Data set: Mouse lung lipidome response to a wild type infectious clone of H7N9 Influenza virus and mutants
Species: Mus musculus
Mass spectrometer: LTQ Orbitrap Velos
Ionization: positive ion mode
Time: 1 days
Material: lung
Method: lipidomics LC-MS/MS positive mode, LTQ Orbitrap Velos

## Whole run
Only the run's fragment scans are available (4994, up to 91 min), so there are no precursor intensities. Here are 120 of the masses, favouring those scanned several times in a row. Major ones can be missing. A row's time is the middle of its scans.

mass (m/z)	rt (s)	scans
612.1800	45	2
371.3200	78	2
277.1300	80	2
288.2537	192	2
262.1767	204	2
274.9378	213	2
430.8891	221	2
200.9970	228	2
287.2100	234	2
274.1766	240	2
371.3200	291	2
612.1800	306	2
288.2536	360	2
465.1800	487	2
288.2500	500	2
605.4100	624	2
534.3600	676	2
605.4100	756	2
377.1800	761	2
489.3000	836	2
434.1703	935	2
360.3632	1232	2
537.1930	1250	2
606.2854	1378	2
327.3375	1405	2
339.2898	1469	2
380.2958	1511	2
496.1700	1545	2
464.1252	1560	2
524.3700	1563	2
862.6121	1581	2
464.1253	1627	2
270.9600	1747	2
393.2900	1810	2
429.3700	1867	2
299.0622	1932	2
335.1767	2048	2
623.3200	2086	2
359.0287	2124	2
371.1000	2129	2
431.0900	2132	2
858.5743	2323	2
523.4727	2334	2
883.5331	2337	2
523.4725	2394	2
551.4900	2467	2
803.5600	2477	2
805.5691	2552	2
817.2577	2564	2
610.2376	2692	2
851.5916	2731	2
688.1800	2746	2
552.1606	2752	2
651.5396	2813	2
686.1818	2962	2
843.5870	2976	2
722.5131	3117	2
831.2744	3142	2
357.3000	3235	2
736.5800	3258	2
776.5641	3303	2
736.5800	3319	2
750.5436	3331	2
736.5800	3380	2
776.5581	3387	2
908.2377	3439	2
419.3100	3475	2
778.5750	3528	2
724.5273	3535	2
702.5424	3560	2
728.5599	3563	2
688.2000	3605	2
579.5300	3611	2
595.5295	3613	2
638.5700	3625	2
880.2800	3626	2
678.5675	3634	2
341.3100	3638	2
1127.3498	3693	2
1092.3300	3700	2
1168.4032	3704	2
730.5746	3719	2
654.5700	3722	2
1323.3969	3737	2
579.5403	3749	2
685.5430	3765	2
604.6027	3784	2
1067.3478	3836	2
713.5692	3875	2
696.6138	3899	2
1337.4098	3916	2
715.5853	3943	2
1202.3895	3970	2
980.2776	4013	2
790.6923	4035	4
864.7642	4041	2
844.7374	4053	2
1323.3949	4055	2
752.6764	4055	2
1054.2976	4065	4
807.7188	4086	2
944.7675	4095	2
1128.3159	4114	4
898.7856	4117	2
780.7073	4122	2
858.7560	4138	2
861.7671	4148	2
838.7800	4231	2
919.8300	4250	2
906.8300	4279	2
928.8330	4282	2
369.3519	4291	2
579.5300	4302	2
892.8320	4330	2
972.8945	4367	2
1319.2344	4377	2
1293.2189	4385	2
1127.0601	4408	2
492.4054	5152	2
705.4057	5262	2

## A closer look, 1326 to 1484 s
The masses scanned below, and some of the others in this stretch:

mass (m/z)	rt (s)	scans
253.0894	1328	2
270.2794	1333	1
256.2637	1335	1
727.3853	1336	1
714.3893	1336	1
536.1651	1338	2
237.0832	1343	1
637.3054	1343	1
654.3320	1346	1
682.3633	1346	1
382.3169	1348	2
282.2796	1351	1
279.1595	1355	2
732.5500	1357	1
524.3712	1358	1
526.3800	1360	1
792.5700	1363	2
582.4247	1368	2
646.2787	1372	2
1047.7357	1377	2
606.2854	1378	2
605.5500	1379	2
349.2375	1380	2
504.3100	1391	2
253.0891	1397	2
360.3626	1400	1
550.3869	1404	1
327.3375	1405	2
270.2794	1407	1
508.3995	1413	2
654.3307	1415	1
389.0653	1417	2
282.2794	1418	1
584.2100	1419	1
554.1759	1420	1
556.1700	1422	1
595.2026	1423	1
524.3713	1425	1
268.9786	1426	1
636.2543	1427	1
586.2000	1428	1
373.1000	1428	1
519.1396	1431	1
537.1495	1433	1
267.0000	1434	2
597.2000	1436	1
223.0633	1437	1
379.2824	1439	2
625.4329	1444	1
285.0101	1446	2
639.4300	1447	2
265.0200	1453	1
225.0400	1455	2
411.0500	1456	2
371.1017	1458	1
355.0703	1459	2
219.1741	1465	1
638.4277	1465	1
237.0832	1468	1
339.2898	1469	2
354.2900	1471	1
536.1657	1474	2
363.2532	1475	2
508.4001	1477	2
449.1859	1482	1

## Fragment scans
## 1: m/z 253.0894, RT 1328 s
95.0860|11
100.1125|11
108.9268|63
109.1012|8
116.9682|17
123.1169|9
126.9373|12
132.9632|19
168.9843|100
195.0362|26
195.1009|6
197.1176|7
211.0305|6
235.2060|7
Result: By mass alone: 123.1169 C9H15+, 109.1012 C8H13+, 95.0860 C7H11+.

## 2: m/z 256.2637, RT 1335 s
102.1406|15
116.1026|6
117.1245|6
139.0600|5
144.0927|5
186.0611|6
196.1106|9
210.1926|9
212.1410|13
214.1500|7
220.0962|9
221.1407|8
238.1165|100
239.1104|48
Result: Ion formula probably C16H34NO+. Some main peaks are unassigned, so the spectrum may be mixed.

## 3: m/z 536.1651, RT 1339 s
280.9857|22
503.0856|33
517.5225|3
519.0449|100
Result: Reads as siloxane background ion. A better scan would help confirm this.

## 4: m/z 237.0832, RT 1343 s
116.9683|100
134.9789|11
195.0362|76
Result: Reads as inorganic or metal-containing ion.

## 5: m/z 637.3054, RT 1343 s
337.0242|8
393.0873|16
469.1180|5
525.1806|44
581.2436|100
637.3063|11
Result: Tentatively CC(C)(C)c1ccc(OP2(=O)OCC3(CO2)COP(=O)(Oc2ccc(C(C)(C)C)cc2C(C)(C)C)OC3)c(C(C)(C)C)c1 (C33H50O8P2, [M+H]+). A better scan would help confirm this.
Possible structures for C33H50O8P2 [M+H]+ (probability):
  CC(C)(C)c1ccc(OP2(=O)OCC3(CO2)COP(=O)(Oc2ccc(C(C)(C)C)cc2C(C)(C)C)OC3)c(C(C)(C)C)c1, p=60%
  something else, p=40%
Peak formulas, by exact mass:
  637.3063 C33H51O8P2+ (precursor)
  581.2436 C29H43O8P2+ loss of C4H8
  525.1806 C25H35O8P2+
  469.1180 C21H27O8P2+
  393.0873 C15H23O8P2+
  337.0242 C11H15O8P2+

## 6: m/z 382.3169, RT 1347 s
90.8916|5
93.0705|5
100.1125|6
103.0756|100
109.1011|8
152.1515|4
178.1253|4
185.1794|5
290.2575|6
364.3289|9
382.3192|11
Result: By mass alone: 109.1011 C8H13+, 103.0756 C5H11O2+, 100.1125 C6H14N+.

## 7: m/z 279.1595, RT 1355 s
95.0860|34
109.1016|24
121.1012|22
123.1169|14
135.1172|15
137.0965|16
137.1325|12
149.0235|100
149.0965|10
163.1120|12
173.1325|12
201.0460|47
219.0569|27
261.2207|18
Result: Likely formula C16H22O4 ([M+H]+, ion C16H23O4+). Class: Benzene and substituted derivatives.
Peak formulas, by exact mass:
  173.1325 C13H17+
  163.1120 C11H15O+
  149.0965 C10H13O+
  149.0235 C8H5O3+
  137.1325 C10H17+
  137.0965 C9H13O+
  135.1172 C10H15+
  123.1169 C9H15+
  121.1012 C9H13+
  109.1016 C8H13+
  95.0860 C7H11+

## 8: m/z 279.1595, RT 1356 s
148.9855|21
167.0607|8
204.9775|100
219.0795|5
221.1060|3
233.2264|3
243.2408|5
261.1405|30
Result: Composition C16H23O4+; not identified further. A better scan would help confirm this. Some main peaks are unassigned, so the spectrum may be mixed.

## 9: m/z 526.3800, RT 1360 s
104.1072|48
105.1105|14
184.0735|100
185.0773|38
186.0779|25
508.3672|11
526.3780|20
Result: Ion formula probably C26H55NO7P+. The selected precursor is its M+2 isotope peak.

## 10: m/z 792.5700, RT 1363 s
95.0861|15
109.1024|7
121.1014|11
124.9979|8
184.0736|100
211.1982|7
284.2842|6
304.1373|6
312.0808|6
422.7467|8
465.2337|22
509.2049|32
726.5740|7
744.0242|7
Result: By mass alone: 121.1014 C9H13+, 95.0861 C7H11+.

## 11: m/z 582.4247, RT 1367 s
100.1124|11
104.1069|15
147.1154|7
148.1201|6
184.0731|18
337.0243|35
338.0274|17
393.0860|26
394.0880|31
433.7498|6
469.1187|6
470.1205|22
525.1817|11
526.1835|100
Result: By mass alone: 104.1069 C5H14NO+, 100.1124 C6H14N+. Commonly read as 104.1069 (choline), though other structures fit.

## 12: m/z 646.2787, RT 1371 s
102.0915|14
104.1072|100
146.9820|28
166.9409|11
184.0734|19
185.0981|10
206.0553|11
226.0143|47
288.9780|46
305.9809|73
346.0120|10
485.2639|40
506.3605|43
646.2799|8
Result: Ion formula probably C32H44N3O9S+. A better scan would help confirm this.
Possible structures for C32H43N3O9S [M+H]+ (probability):
  CCN(CC)c1ccc2c(c1)OC(=CC=C1C(=O)N(CCCCCC(=O)O)C(=O)N(CCCS(=O)(=O)O)C1=O)C=C2C(C)(C)C, p=34%
  something else, p=66%
Peak formulas, by exact mass:
  646.2799 C32H44N3O9S+ (precursor)
  104.1072 C5H14NO+
  102.0915 C5H12NO+

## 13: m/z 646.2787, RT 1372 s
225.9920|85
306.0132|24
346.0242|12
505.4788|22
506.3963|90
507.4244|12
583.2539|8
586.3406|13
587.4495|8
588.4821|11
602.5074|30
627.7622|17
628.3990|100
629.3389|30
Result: Ion formula probably C32H44N3O9S+. A better scan would help confirm this. Some main peaks are unassigned, so the spectrum may be mixed.

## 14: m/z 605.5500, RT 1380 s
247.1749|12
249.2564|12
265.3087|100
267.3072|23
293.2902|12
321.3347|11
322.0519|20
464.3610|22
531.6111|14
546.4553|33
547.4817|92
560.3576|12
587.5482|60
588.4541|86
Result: Composition C39H73O4+; not identified further. A better scan would help confirm this.

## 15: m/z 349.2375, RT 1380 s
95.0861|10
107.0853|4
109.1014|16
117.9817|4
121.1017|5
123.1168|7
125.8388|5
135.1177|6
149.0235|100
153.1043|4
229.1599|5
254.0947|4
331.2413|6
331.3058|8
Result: Likely formula C21H32O4 ([M+H]+, ion C21H33O4+).
Peak formulas, by exact mass:
  229.1599 C16H21O+
  149.0235 C8H5O3+
  135.1177 C10H15+
  123.1168 C9H15+
  121.1017 C9H13+
  109.1014 C8H13+
  107.0853 C8H11+
  95.0861 C7H11+

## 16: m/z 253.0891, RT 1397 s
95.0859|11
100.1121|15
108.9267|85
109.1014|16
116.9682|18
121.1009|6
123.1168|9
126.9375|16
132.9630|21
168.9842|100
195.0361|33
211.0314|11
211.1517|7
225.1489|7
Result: By mass alone: 123.1168 C9H15+, 121.1009 C9H13+, 109.1014 C8H13+, 95.0859 C7H11+.

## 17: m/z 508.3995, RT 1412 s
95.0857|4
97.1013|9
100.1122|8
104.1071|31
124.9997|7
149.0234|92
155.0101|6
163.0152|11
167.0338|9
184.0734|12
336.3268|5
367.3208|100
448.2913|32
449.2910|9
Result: Ion formula probably C30H54NO5+. A better scan would help confirm this.
Peak formulas, by exact mass:
  367.3208 C23H43O3+
  336.3268 C22H42NO+
  167.0338 C8H7O4+
  149.0234 C8H5O3+
  104.1071 C5H14NO+
  100.1122 C6H14N+
  97.1013 C7H13+

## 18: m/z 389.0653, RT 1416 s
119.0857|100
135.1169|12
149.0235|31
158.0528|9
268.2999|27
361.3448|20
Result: By mass alone: 135.1169 C10H15+, 119.0857 C9H11+.

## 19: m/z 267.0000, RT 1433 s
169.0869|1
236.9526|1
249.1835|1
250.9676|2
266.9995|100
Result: Reads as inorganic or metal-containing ion. A better scan would help confirm this.

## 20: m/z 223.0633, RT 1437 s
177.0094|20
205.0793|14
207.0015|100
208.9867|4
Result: Reads as siloxane background ion. A better scan would help confirm this.

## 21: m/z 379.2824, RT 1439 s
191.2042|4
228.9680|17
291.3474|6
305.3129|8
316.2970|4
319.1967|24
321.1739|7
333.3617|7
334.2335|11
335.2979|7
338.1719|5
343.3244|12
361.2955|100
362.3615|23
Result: Ion formula probably C21H40NaO4+. Another ion of the same compound would help confirm this. Some main peaks are unassigned, so the spectrum may be mixed.

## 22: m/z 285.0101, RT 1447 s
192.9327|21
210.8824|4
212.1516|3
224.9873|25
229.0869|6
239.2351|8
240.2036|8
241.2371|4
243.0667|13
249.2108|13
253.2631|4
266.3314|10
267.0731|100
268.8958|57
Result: Reads as inorganic or metal-containing ion. A better scan would help confirm this.

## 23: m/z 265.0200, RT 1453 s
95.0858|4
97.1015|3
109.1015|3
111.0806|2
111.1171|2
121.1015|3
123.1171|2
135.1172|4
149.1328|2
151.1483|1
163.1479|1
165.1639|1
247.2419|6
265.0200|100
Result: No annotation.

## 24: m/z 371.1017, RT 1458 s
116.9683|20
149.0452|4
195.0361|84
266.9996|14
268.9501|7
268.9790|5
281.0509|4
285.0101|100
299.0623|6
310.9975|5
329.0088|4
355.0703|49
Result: Reads as siloxane background ion.

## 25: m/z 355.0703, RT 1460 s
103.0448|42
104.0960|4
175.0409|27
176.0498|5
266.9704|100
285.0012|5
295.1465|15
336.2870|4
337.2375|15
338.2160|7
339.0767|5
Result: Reads as siloxane background ion. A better scan would help confirm this.

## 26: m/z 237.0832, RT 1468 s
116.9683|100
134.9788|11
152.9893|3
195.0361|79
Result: Reads as inorganic or metal-containing ion.

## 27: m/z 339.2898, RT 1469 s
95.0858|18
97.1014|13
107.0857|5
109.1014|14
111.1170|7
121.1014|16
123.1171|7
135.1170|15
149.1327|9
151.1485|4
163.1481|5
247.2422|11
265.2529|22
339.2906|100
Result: Likely formula C21H40O4 ([M+H-H2O]+, ion C21H39O3+).
Peak formulas, by exact mass:
  339.2906 C21H39O3+ (precursor)
  265.2529 C18H33O+ loss of C3H6O2
  247.2422 C18H31+ loss of C3H8O3
  163.1481 C12H19+
  151.1485 C11H19+
  149.1327 C11H17+
  135.1170 C10H15+
  123.1171 C9H15+
  121.1014 C9H13+
  111.1170 C8H15+
  109.1014 C8H13+
  107.0857 C8H11+
  97.1014 C7H13+
  95.0858 C7H11+

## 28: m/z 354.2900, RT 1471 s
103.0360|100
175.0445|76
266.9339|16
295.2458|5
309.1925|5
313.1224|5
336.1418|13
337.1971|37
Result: Reads as siloxane background ion. A better scan would help confirm this.

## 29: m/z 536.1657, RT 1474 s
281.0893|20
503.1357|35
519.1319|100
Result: Reads as siloxane background ion. A better scan would help confirm this.

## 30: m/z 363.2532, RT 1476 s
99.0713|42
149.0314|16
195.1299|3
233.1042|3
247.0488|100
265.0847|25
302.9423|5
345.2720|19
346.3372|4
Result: Composition C22H35O4+; not identified further. A better scan would help confirm this. Some main peaks are unassigned, so the spectrum may be mixed.

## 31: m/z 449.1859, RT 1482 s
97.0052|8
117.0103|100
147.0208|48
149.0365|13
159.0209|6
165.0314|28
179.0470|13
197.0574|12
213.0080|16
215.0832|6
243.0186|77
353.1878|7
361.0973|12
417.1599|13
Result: Ion formula probably C20H35O7P2+.
Peak formulas, by exact mass:
  417.1599 C19H31O6P2+ loss of CH4O
  361.0973 C15H23O6P2+ loss of C5H12O
  353.1878 C19H30O4P+ loss of CH5O3P
  243.0186 C6H13O6P2+
  215.0832 C10H16O3P+
  213.0080 C5H11O5P2+
  179.0470 C6H12O4P+
  165.0314 C5H10O4P+
  159.0209 C6H8O3P+
  149.0365 C5H10O3P+
  147.0208 C5H8O3P+
  97.0052 CH6O3P+

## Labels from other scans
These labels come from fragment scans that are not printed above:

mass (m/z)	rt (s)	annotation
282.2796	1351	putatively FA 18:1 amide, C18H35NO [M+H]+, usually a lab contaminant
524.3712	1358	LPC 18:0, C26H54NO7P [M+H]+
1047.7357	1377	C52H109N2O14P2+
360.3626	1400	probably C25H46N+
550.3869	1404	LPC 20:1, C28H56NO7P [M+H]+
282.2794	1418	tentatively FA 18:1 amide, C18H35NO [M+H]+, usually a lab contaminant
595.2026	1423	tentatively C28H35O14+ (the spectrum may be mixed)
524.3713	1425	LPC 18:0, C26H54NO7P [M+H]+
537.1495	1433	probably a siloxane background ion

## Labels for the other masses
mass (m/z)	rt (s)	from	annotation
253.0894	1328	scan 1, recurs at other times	not assigned (perhaps background, or a peak's tail)
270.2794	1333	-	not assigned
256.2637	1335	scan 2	tentatively C16H34NO+ (the spectrum may be mixed)
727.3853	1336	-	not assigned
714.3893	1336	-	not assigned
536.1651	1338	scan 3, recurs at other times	probably a siloxane background ion (perhaps background, or a peak's tail)
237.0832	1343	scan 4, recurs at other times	probably an inorganic or metal-containing ion (perhaps background, or a peak's tail)
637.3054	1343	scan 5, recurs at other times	tentatively CC(C)(C)c1ccc(OP2(=O)OCC3(CO2)COP(=O)(Oc2ccc(C(C)(C)C)cc2C(C)(C)C)OC3)c(C(C)(C)C)c1, C33H50O8P2 [M+H]+, usually a lab contaminant (perhaps background, or a peak's tail)
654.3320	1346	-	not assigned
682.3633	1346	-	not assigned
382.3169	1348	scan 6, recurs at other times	not assigned (perhaps background, or a peak's tail)
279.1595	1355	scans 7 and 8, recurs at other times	probably C16H22O4 [M+H]+ (perhaps background, or a peak's tail)
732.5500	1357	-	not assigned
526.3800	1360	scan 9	perhaps an isotope peak of C26H55NO7P+
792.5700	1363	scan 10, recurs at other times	not assigned (perhaps background, or a peak's tail)
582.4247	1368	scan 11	not assigned
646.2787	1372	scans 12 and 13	tentatively C32H44N3O9S+
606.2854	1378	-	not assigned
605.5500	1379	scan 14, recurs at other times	probably C39H73O4+ (perhaps background, or a peak's tail)
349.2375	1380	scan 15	probably C21H32O4 [M+H]+
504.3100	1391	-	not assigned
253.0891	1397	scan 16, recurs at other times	not assigned (perhaps background, or a peak's tail)
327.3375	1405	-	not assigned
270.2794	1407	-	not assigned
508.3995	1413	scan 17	tentatively C30H54NO5+
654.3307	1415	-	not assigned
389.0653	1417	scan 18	not assigned
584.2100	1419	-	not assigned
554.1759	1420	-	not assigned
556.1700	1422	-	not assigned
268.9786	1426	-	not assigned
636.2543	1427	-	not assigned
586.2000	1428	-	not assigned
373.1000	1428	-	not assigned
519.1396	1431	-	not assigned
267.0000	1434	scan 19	probably an inorganic or metal-containing ion
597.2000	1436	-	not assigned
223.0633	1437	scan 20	probably a siloxane background ion
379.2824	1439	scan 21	tentatively C21H40NaO4+ (the spectrum may be mixed)
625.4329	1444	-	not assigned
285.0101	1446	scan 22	probably an inorganic or metal-containing ion
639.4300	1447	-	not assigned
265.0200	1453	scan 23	not assigned
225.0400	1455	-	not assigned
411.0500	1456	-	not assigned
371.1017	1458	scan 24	probably a siloxane background ion
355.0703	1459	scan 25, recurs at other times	probably a siloxane background ion (perhaps background, or a peak's tail)
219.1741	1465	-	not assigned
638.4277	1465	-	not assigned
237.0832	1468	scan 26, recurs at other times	probably an inorganic or metal-containing ion (perhaps background, or a peak's tail)
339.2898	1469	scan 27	probably C21H40O4 [M+H-H2O]+
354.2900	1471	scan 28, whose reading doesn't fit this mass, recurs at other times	not assigned (perhaps background, or a peak's tail)
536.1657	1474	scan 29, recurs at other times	probably a siloxane background ion (perhaps background, or a peak's tail)
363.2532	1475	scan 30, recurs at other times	probably C22H35O4+ (the spectrum may be mixed) (perhaps background, or a peak's tail)
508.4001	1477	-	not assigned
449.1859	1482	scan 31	tentatively C20H35O7P2+